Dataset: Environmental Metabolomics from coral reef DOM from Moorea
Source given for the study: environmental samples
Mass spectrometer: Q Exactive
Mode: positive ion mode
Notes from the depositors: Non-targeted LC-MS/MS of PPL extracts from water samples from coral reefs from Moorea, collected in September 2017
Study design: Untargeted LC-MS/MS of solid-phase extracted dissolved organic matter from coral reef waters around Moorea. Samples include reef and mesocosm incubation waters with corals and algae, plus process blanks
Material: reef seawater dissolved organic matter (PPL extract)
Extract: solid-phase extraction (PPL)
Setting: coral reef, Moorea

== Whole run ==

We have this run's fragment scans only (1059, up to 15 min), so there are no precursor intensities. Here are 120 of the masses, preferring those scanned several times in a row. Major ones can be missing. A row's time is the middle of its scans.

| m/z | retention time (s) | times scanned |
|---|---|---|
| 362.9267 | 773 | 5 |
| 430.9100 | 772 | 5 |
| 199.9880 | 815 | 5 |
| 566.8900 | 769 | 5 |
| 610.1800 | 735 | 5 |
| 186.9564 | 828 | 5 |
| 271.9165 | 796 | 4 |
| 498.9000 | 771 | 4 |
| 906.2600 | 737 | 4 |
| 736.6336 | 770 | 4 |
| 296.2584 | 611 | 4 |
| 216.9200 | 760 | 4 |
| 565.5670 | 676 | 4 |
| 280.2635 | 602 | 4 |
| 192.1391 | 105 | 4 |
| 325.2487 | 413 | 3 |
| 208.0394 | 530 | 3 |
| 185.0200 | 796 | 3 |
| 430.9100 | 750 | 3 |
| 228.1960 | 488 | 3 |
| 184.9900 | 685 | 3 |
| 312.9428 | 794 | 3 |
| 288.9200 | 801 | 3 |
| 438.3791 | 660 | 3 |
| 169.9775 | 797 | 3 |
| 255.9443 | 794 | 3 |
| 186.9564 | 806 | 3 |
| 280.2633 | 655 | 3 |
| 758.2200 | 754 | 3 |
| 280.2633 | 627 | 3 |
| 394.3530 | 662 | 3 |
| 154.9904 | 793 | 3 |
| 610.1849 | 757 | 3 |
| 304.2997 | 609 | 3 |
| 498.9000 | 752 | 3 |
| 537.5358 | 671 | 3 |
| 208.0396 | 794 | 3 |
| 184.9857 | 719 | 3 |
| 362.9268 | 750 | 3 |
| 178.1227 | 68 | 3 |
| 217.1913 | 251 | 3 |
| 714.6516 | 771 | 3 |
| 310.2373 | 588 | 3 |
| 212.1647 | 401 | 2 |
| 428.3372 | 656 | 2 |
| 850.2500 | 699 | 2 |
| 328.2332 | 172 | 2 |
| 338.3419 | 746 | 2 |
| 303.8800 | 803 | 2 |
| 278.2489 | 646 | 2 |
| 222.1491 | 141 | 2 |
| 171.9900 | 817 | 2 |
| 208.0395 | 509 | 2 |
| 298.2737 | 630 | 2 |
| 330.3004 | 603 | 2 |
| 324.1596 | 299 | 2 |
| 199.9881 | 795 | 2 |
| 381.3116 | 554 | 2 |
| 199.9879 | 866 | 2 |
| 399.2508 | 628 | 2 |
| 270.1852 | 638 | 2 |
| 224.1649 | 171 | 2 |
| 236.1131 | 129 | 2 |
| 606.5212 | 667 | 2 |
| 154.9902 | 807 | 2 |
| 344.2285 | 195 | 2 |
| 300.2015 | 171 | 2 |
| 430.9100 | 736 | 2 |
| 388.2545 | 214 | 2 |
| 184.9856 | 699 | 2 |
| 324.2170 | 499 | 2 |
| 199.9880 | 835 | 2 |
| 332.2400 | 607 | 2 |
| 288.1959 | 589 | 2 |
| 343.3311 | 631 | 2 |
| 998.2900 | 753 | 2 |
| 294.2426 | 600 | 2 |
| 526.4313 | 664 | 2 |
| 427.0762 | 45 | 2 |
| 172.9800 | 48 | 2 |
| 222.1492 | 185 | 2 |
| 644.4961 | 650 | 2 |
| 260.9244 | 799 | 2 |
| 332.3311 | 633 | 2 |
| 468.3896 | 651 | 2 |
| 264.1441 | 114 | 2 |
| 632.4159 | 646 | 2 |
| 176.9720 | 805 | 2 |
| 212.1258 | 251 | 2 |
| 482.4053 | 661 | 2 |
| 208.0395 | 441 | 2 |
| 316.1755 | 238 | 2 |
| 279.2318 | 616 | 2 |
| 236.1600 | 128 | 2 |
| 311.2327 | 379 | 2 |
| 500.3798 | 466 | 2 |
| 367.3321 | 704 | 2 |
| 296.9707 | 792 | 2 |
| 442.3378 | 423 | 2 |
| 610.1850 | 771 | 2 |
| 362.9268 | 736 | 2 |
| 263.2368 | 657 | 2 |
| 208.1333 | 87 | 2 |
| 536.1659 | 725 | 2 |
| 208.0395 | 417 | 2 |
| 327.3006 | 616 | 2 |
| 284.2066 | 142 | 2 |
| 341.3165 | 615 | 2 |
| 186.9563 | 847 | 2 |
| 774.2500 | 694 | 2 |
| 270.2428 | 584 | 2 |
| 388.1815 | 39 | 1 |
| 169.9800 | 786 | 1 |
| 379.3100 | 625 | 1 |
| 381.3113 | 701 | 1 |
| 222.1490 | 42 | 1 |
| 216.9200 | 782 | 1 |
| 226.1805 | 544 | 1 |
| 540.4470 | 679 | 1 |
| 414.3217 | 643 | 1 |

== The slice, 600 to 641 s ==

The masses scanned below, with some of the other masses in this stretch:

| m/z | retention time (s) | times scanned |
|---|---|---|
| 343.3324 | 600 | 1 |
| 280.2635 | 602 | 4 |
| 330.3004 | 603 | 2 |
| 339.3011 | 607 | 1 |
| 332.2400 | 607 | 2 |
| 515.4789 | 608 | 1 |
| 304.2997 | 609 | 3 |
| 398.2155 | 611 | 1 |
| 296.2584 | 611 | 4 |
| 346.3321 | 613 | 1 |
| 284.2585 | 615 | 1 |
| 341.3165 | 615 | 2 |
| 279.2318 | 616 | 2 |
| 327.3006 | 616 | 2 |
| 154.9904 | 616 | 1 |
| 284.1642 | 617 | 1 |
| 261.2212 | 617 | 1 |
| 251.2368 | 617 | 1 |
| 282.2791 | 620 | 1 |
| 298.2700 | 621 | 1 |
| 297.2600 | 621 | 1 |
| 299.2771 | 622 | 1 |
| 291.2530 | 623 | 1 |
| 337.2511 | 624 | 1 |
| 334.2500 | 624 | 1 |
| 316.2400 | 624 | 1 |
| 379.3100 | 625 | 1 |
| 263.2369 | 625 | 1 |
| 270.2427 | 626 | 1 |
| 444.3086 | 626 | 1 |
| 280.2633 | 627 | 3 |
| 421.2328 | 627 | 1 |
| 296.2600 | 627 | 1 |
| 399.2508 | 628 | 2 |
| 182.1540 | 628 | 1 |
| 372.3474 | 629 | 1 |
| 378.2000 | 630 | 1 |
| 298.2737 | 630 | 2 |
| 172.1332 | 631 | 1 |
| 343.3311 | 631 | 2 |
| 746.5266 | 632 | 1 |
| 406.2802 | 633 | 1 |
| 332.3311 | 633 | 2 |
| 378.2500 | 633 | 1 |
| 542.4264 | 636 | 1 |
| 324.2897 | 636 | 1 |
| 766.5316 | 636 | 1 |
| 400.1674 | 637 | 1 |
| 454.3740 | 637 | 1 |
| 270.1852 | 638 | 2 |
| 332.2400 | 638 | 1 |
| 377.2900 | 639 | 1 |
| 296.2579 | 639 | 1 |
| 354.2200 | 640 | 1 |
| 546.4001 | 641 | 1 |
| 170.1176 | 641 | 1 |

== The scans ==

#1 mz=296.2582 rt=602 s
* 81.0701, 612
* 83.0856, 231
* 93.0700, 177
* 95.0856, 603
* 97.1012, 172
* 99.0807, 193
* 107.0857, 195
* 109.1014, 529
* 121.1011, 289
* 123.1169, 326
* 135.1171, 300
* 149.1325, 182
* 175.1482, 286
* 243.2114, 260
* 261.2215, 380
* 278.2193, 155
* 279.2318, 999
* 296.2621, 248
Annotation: Composition C18H34NO2+; not identified further. (p = 1.00).
Peaks:
296.2621 = precursor
279.2318 = C18H31O2+ loss of NH3
261.2215 = C18H29O+ loss of H2O + NH3
243.2114 = C18H27+ loss of 2 H2O + NH3
149.1325 = C11H17+
135.1171 = C10H15+
123.1169 = C9H15+
121.1011 = C9H13+
109.1014 = C8H13+
107.0857 = C8H11+
99.0807 = C6H11O+
97.1012 = C7H13+
95.0856 = C7H11+
93.0700 = C7H9+
83.0856 = C6H11+
81.0701 = C6H9+

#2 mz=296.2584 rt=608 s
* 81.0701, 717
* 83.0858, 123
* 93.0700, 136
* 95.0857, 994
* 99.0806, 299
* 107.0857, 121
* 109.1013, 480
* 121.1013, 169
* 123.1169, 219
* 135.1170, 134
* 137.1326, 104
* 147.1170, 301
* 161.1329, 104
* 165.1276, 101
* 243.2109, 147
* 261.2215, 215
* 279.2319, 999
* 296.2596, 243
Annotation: Composition C18H34NO2+; not identified further. (p = 1.00).
Peaks:
296.2596 = precursor
279.2319 = C18H31O2+ loss of NH3
261.2215 = C18H29O+ loss of H2O + NH3
243.2109 = C18H27+ loss of 2 H2O + NH3
165.1276 = C11H17O+
161.1329 = C12H17+
147.1170 = C11H15+
137.1326 = C10H17+
135.1170 = C10H15+
123.1169 = C9H15+
121.1013 = C9H13+
109.1013 = C8H13+
107.0857 = C8H11+
99.0806 = C6H11O+
95.0857 = C7H11+
93.0700 = C7H9+
83.0858 = C6H11+
81.0701 = C6H9+

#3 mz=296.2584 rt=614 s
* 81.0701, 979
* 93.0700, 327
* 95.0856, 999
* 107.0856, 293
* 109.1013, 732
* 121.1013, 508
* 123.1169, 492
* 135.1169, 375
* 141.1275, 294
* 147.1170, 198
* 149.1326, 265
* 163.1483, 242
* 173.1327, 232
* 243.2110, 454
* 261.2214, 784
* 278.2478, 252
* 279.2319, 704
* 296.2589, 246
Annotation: Composition C18H34NO2+; not identified further. (p = 1.00).
Peaks:
296.2589 = precursor
279.2319 = C18H31O2+ loss of NH3
278.2478 = C18H32NO+ loss of H2O
261.2214 = C18H29O+ loss of H2O + NH3
243.2110 = C18H27+ loss of 2 H2O + NH3
163.1483 = C12H19+
149.1326 = C11H17+
147.1170 = C11H15+
141.1275 = C9H17O+
135.1169 = C10H15+
123.1169 = C9H15+
121.1013 = C9H13+
109.1013 = C8H13+
107.0856 = C8H11+
95.0856 = C7H11+
93.0700 = C7H9+
81.0701 = C6H9+

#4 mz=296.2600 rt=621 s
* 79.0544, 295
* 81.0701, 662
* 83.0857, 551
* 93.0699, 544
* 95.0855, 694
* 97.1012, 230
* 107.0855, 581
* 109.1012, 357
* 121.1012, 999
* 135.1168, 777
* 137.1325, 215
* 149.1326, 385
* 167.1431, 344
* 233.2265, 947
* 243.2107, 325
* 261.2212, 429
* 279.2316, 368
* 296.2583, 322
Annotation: Composition C18H34NO2+; not identified further. (p = 0.98).
Peaks:
296.2583 = precursor
279.2316 = C18H31O2+ loss of NH3
261.2212 = C18H29O+ loss of H2O + NH3
243.2107 = C18H27+ loss of 2 H2O + NH3
233.2265 = C17H29+ loss of CH5NO2
167.1431 = C11H19O+
149.1326 = C11H17+
137.1325 = C10H17+
135.1168 = C10H15+
121.1012 = C9H13+
109.1012 = C8H13+
107.0855 = C8H11+
97.1012 = C7H13+
95.0855 = C7H11+
93.0699 = C7H9+
83.0857 = C6H11+
81.0701 = C6H9+
79.0544 = C6H7+

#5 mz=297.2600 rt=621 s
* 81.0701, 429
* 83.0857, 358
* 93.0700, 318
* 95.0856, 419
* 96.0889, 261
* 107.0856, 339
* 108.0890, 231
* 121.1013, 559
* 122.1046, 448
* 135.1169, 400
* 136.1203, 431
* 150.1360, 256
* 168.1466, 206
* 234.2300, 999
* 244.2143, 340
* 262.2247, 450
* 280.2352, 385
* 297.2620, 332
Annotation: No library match. No formula scored well. Small ions: 95.0856 C7H11+, 93.0700 C7H9+, 83.0857 C6H11+, 81.0701 C6H9+.

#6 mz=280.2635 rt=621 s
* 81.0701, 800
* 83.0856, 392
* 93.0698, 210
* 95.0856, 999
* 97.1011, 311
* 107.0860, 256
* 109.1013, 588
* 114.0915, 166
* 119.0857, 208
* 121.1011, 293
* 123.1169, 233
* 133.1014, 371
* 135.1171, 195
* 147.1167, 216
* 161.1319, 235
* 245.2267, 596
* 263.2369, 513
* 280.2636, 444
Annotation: Composition C18H34NO+; not identified further. (p = 0.99).
Peaks:
280.2636 = precursor
263.2369 = C18H31O+ loss of NH3
245.2267 = C18H29+ loss of H2O + NH3
147.1167 = C11H15+
135.1171 = C10H15+
133.1014 = C10H13+
123.1169 = C9H15+
121.1011 = C9H13+
119.0857 = C9H11+
114.0915 = C6H12NO+
109.1013 = C8H13+
107.0860 = C8H11+
97.1011 = C7H13+
95.0856 = C7H11+
93.0698 = C7H9+
83.0856 = C6H11+
81.0701 = C6H9+

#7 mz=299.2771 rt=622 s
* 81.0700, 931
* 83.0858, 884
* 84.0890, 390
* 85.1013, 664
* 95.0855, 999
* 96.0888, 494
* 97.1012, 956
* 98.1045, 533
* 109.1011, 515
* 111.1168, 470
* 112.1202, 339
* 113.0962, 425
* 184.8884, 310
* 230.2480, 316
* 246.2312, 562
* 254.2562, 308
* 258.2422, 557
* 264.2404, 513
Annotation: Tentative composition C18H36NO2+. The selected precursor is its M+1 isotope peak. (p = 0.64)

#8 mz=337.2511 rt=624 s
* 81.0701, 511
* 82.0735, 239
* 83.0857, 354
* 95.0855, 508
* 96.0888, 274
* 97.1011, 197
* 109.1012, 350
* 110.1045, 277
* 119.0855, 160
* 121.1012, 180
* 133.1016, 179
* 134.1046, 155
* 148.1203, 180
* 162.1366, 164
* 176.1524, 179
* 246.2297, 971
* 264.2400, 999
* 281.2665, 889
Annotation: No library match. No formula scored well. Small ions: 133.1016 C10H13+, 121.1012 C9H13+, 119.0855 C9H11+, 109.1012 C8H13+, 97.1011 C7H13+, 95.0855 C7H11+, 83.0857 C6H11+, 81.0701 C6H9+.

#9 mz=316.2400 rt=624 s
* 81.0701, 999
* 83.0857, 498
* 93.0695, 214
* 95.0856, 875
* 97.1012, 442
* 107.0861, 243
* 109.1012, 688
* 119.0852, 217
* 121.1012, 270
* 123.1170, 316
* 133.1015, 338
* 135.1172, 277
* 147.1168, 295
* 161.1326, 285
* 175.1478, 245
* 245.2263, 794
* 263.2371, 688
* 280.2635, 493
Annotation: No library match. No formula scored well. Neutral losses: HCl to 280.2635. Small ions: 161.1326 C12H17+, 147.1168 C11H15+, 135.1172 C10H15+, 133.1015 C10H13+, 123.1170 C9H15+, 121.1012 C9H13+, 119.0852 C9H11+, 109.1012 C8H13+, 107.0861 C8H11+, 97.1012 C7H13+, 95.0856 C7H11+, 93.0695 C7H9+, 83.0857 C6H11+, 81.0701 C6H9+.

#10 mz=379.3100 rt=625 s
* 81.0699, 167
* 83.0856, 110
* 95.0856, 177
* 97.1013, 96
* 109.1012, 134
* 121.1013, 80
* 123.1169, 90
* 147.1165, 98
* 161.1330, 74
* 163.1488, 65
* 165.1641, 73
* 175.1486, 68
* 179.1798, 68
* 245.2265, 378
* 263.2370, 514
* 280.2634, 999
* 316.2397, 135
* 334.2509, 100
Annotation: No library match. No formula scored well. Small ions: 165.1641 C12H21+, 163.1488 C12H19+, 161.1330 C12H17+, 147.1165 C11H15+, 123.1169 C9H15+, 121.1013 C9H13+, 109.1012 C8H13+, 97.1013 C7H13+, 95.0856 C7H11+, 83.0856 C6H11+, 81.0699 C6H9+.

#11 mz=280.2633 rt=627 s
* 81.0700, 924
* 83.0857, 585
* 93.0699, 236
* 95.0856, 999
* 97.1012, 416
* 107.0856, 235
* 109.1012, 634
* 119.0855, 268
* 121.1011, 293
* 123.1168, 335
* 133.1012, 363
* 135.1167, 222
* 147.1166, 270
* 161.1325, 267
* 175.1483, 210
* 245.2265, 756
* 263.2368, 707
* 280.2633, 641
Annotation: Composition C18H34NO+; not identified further. (p = 0.99). Class: Fatty Acyls.
Peaks:
280.2633 = precursor
263.2368 = C18H31O+ loss of NH3
245.2265 = C18H29+ loss of H2O + NH3
147.1166 = C11H15+
135.1167 = C10H15+
133.1012 = C10H13+
123.1168 = C9H15+
121.1011 = C9H13+
119.0855 = C9H11+
109.1012 = C8H13+
107.0856 = C8H11+
97.1012 = C7H13+
95.0856 = C7H11+
93.0699 = C7H9+
83.0857 = C6H11+
81.0700 = C6H9+

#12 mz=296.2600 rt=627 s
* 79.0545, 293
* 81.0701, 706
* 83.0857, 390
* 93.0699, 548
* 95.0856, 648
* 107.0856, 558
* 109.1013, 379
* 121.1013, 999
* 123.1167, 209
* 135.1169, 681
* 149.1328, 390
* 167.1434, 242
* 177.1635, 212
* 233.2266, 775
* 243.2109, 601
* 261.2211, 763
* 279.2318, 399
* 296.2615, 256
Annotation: Composition C18H34NO2+; not identified further. (p = 0.98).
Peaks:
296.2615 = precursor
279.2318 = C18H31O2+ loss of NH3
261.2211 = C18H29O+ loss of H2O + NH3
243.2109 = C18H27+ loss of 2 H2O + NH3
233.2266 = C17H29+ loss of CH5NO2
177.1635 = C13H21+
167.1434 = C11H19O+
149.1328 = C11H17+
135.1169 = C10H15+
123.1167 = C9H15+
121.1013 = C9H13+
109.1013 = C8H13+
107.0856 = C8H11+
95.0856 = C7H11+
93.0699 = C7H9+
83.0857 = C6H11+
81.0701 = C6H9+
79.0545 = C6H7+

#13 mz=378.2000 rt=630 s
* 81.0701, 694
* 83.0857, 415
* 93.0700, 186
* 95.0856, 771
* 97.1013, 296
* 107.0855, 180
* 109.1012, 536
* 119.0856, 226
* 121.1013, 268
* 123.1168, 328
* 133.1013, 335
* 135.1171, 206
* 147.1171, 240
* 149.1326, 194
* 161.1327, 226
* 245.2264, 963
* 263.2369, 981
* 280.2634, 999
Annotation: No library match. No formula scored well. Small ions: 161.1327 C12H17+, 149.1326 C11H17+, 147.1171 C11H15+, 135.1171 C10H15+, 133.1013 C10H13+, 123.1168 C9H15+, 121.1013 C9H13+, 119.0856 C9H11+, 109.1012 C8H13+, 107.0855 C8H11+, 97.1013 C7H13+, 95.0856 C7H11+, 93.0700 C7H9+, 83.0857 C6H11+, 81.0701 C6H9+.

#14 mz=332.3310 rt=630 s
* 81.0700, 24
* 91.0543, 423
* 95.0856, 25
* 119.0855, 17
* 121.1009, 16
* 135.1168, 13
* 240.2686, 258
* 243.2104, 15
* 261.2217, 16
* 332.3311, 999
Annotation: Composition C23H42N+; not identified further. (p = 1.00). Class: Benzene and substituted derivatives.
Peaks:
332.3311 = precursor
240.2686 = C16H34N+ loss of C7H8
119.0855 = C9H11+
95.0856 = C7H11+
91.0543 = C7H7+
81.0700 = C6H9+

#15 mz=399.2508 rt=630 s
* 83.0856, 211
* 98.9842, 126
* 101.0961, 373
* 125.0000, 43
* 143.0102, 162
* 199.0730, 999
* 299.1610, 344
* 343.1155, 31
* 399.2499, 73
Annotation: Level 2: Tri(butoxyethyl)phosphate | C18H39O7P | [M+H]+ | CCCCOCCOP(=O)(OCCOCCCC)OCCOCCCC Stereochemistry is not determined.
Peaks:
399.2499 = precursor
299.1610 = C12H28O6P+ from *OP(=O)(OCCOCCCC)OCCOCCCC
199.0730 = C6H16O5P+
143.0102 = C2H8O5P+
125.0000 = C2H6O4P+
101.0961 = C6H13O+ from *CCOCCCC
98.9842 = H4O4P+
83.0856 = C6H11+

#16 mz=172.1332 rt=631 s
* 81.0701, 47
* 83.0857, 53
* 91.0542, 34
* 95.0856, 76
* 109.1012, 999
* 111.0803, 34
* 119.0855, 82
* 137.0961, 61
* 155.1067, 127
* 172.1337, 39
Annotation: Likely formula C9H14O2 ([M+NH4]+, ion C9H18NO2+). (p = 0.83).
Peaks:
172.1337 = precursor
155.1067 = C9H15O2+ loss of NH3
137.0961 = C9H13O+ loss of H2O + NH3
119.0855 = C9H11+ loss of 2 H2O + NH3
109.1012 = C8H13+ loss of CH5NO2
95.0856 = C7H11+ loss of C2H7NO2
83.0857 = C6H11+ loss of C3H7NO2
81.0701 = C6H9+ loss of C3H9NO2

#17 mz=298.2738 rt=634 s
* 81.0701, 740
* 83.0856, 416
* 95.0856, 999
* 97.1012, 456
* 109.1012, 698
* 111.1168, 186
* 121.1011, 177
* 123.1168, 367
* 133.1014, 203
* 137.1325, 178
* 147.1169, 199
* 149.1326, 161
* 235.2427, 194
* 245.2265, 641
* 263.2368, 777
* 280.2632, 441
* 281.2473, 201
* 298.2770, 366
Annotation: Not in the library, but it fragments like FA 18:2 offset by +17.0265 = +H3N. Ion formula C18H36NO2+. Reads as ammonia added, most simply the ammonium adduct of the same compound. The link is tentative.
Peaks:
298.2770 = precursor
281.2473 = C18H33O2+ loss of NH3
280.2632 = C18H34NO+ loss of H2O
263.2368 = C18H31O+ loss of H2O + NH3
245.2265 = C18H29+ loss of 2 H2O + NH3
149.1326 = C11H17+
147.1169 = C11H15+
137.1325 = C10H17+
133.1014 = C10H13+
123.1168 = C9H15+
121.1011 = C9H13+
111.1168 = C8H15+
109.1012 = C8H13+
97.1012 = C7H13+
95.0856 = C7H11+
83.0856 = C6H11+
81.0701 = C6H9+

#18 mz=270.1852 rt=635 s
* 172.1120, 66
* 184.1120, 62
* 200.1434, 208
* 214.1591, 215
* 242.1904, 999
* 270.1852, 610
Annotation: Likely formula C18H23NO ([M+H]+, ion C18H24NO+). (p = 0.81).
Peaks:
270.1852 = precursor
242.1904 = C17H24N+ loss of CO
214.1591 = C15H20N+ loss of C3H4O
200.1434 = C14H18N+ loss of C4H6O
184.1120 = C13H14N+ loss of C5H10O
172.1120 = C12H14N+ loss of C6H10O

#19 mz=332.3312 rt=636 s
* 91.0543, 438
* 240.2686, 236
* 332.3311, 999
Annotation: Benzyl-dimethyl-tetradecylammonium, CCCCCCCCCCCCCC[N+](C)(C)Cc1ccccc1 or a close isomer (C23H42N, [M]+). (p = 0.99). Class: Benzene and substituted derivatives.
Peaks:
332.3311 = precursor
240.2686 = C16H34N+ loss of C7H8
91.0543 = C7H7+

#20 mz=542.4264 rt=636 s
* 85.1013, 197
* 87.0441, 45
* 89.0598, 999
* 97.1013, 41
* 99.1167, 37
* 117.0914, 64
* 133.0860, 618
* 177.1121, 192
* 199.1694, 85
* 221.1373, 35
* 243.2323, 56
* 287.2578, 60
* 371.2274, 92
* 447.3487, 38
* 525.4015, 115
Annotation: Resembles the [M+NH4]+ spectrum of Polidocanol (CCCCCCCCCCCCOCCOCCOCCOCCOCCOCCOCCOCCOCCO, m/z 600.4681); the precursor differs by -C3H6O. Likely C27H56O9, observed as [M+NH4]+. The scaffold is a hypothesis.
Peaks:
525.4015 = C27H57O9+ loss of NH3
371.2274 = C16H35O9+
243.2323 = C15H31O2+
177.1121 = C8H17O4+
133.0860 = C6H13O3+
117.0914 = C6H13O2+
99.1167 = C7H15+
97.1013 = C7H13+
89.0598 = C4H9O2+
87.0441 = C4H7O2+
85.1013 = C6H13+

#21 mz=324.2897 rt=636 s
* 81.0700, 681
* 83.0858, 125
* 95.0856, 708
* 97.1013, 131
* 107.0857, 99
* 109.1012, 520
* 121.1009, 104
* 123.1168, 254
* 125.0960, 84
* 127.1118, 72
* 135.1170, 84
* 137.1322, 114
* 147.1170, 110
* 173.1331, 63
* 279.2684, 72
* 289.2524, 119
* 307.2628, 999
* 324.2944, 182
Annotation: Composition C20H38NO2+; not identified further. (p = 1.00).
Peaks:
307.2628 = C20H35O2+ loss of NH3
289.2524 = C20H33O+ loss of H2O + NH3
279.2684 = C19H35O+ loss of CH3NO
173.1331 = C13H17+
147.1170 = C11H15+
137.1322 = C10H17+
135.1170 = C10H15+
127.1118 = C8H15O+
125.0960 = C8H13O+
123.1168 = C9H15+
121.1009 = C9H13+
109.1012 = C8H13+
107.0857 = C8H11+
97.1013 = C7H13+
95.0856 = C7H11+
83.0858 = C6H11+
81.0700 = C6H9+

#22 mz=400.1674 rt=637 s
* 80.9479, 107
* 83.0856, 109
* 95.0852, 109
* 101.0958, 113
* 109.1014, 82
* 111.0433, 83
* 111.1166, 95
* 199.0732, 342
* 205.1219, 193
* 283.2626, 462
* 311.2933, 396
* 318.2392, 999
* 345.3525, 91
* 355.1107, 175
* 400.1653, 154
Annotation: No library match. No formula scored well. Neutral losses: C2H7N to 355.1107. Small ions: 111.1166 C8H15+, 109.1014 C8H13+, 95.0852 C7H11+, 83.0856 C6H11+.

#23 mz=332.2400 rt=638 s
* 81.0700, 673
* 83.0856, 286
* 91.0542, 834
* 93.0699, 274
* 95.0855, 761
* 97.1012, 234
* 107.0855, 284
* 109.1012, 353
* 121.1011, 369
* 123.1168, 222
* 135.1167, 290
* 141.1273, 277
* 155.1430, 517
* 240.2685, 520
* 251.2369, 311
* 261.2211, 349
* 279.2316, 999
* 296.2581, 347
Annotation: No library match. No formula scored well. Small ions: 135.1167 C10H15+, 123.1168 C9H15+, 121.1011 C9H13+, 109.1012 C8H13+, 107.0855 C8H11+, 97.1012 C7H13+, 95.0855 C7H11+, 93.0699 C7H9+, 91.0542 C7H7+, 83.0856 C6H11+, 81.0700 C6H9+.

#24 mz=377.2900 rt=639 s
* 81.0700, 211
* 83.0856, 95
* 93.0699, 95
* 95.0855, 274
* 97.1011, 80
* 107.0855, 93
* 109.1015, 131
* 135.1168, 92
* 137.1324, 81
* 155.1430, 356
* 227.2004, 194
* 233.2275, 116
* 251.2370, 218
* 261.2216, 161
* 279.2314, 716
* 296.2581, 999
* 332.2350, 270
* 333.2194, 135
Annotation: Tentative composition C20H41O6+. This ion alone may not settle the call. (p = 0.65).
Peaks:
279.2314 = C18H31O2+
261.2216 = C18H29O+
251.2370 = C17H31O+
233.2275 = C17H29+
227.2004 = C14H27O2+
155.1430 = C10H19O+
137.1324 = C10H17+
135.1168 = C10H15+
109.1015 = C8H13+
107.0855 = C8H11+
97.1011 = C7H13+
95.0855 = C7H11+
93.0699 = C7H9+
83.0856 = C6H11+
81.0700 = C6H9+

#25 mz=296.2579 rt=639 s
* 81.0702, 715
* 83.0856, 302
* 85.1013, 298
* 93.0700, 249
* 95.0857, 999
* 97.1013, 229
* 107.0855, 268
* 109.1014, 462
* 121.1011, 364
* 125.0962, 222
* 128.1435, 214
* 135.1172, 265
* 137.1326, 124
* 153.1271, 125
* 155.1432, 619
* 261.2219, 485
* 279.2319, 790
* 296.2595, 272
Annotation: Composition C18H34NO2+; not identified further. (p = 1.00).
Peaks:
296.2595 = precursor
279.2319 = C18H31O2+ loss of NH3
261.2219 = C18H29O+ loss of H2O + NH3
155.1432 = C10H19O+
153.1271 = C10H17O+
137.1326 = C10H17+
135.1172 = C10H15+
125.0962 = C8H13O+
121.1011 = C9H13+
109.1014 = C8H13+
107.0855 = C8H11+
97.1013 = C7H13+
95.0857 = C7H11+
93.0700 = C7H9+
85.1013 = C6H13+
83.0856 = C6H11+
81.0702 = C6H9+

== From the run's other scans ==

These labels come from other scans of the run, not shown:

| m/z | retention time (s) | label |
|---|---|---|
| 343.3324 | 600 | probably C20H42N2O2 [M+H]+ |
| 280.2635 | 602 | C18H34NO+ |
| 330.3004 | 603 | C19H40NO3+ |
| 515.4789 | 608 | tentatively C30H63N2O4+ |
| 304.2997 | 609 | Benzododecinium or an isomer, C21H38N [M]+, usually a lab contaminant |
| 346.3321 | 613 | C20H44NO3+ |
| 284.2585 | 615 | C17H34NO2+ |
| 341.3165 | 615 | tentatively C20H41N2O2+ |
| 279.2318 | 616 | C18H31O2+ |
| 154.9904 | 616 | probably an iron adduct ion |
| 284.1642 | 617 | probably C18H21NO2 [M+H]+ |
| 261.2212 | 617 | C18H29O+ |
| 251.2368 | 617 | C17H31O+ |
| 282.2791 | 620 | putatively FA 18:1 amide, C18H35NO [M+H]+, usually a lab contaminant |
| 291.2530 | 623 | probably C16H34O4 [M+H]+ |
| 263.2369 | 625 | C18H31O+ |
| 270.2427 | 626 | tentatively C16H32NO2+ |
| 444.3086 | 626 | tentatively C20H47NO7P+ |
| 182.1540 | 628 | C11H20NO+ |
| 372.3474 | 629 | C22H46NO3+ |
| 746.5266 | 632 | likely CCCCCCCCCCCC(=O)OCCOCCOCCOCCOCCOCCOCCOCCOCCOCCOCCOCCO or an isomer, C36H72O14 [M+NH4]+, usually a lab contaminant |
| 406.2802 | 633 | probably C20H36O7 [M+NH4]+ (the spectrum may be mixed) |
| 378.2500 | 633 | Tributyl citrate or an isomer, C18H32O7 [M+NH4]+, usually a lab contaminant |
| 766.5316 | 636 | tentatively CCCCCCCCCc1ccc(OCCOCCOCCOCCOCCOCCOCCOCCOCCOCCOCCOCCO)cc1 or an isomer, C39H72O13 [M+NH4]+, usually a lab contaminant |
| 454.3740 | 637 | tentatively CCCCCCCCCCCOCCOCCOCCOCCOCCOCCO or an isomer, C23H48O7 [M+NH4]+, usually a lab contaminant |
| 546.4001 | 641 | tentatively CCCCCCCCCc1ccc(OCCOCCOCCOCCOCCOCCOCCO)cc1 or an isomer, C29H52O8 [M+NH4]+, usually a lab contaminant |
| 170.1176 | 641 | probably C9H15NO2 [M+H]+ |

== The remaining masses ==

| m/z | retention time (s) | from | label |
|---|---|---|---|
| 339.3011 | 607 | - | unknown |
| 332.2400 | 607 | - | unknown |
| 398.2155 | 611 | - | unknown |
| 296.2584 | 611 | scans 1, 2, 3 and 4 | C18H34NO2+ |
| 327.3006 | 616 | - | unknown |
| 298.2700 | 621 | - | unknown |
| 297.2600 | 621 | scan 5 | unknown |
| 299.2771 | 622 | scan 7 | perhaps an isotope peak of C18H36NO2+ |
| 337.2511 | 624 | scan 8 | unknown |
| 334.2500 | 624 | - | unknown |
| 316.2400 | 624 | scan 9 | unknown |
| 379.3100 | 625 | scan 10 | unknown |
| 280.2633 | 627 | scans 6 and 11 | C18H34NO+ |
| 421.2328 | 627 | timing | probably [M+Na]+ of the molecule that gives 399.2508 (putatively Tri(butoxyethyl)phosphate), usually a lab contaminant |
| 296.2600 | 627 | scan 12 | C18H34NO2+ |
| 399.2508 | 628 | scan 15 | putatively Tri(butoxyethyl)phosphate, C18H39O7P [M+H]+, usually a lab contaminant |
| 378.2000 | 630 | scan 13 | unknown |
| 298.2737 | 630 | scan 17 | C18H36NO2+ |
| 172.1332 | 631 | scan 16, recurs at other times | probably C9H14O2 [M+NH4]+ (perhaps background, or a peak's tail) |
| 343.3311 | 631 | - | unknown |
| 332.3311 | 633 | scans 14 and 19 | Benzyl-dimethyl-tetradecylammonium or an isomer, C23H42N [M]+, usually a lab contaminant |
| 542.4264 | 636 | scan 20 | probably C27H56O9 [M+NH4]+ |
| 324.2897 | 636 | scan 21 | C20H38NO2+ |
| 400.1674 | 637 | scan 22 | unknown |
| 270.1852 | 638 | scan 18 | probably C18H23NO [M+H]+ |
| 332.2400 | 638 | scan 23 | unknown |
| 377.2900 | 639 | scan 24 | tentatively C20H41O6+ |
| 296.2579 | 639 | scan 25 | C18H34NO2+ |
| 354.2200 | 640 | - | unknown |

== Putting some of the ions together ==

- At 628 s, 2 masses probably come from one molecule, putatively Tri(butoxyethyl)phosphate (C18H39O7P), usually a lab contaminant: 399.2508 [M+H]+ and 421.2328 [M+Na]+.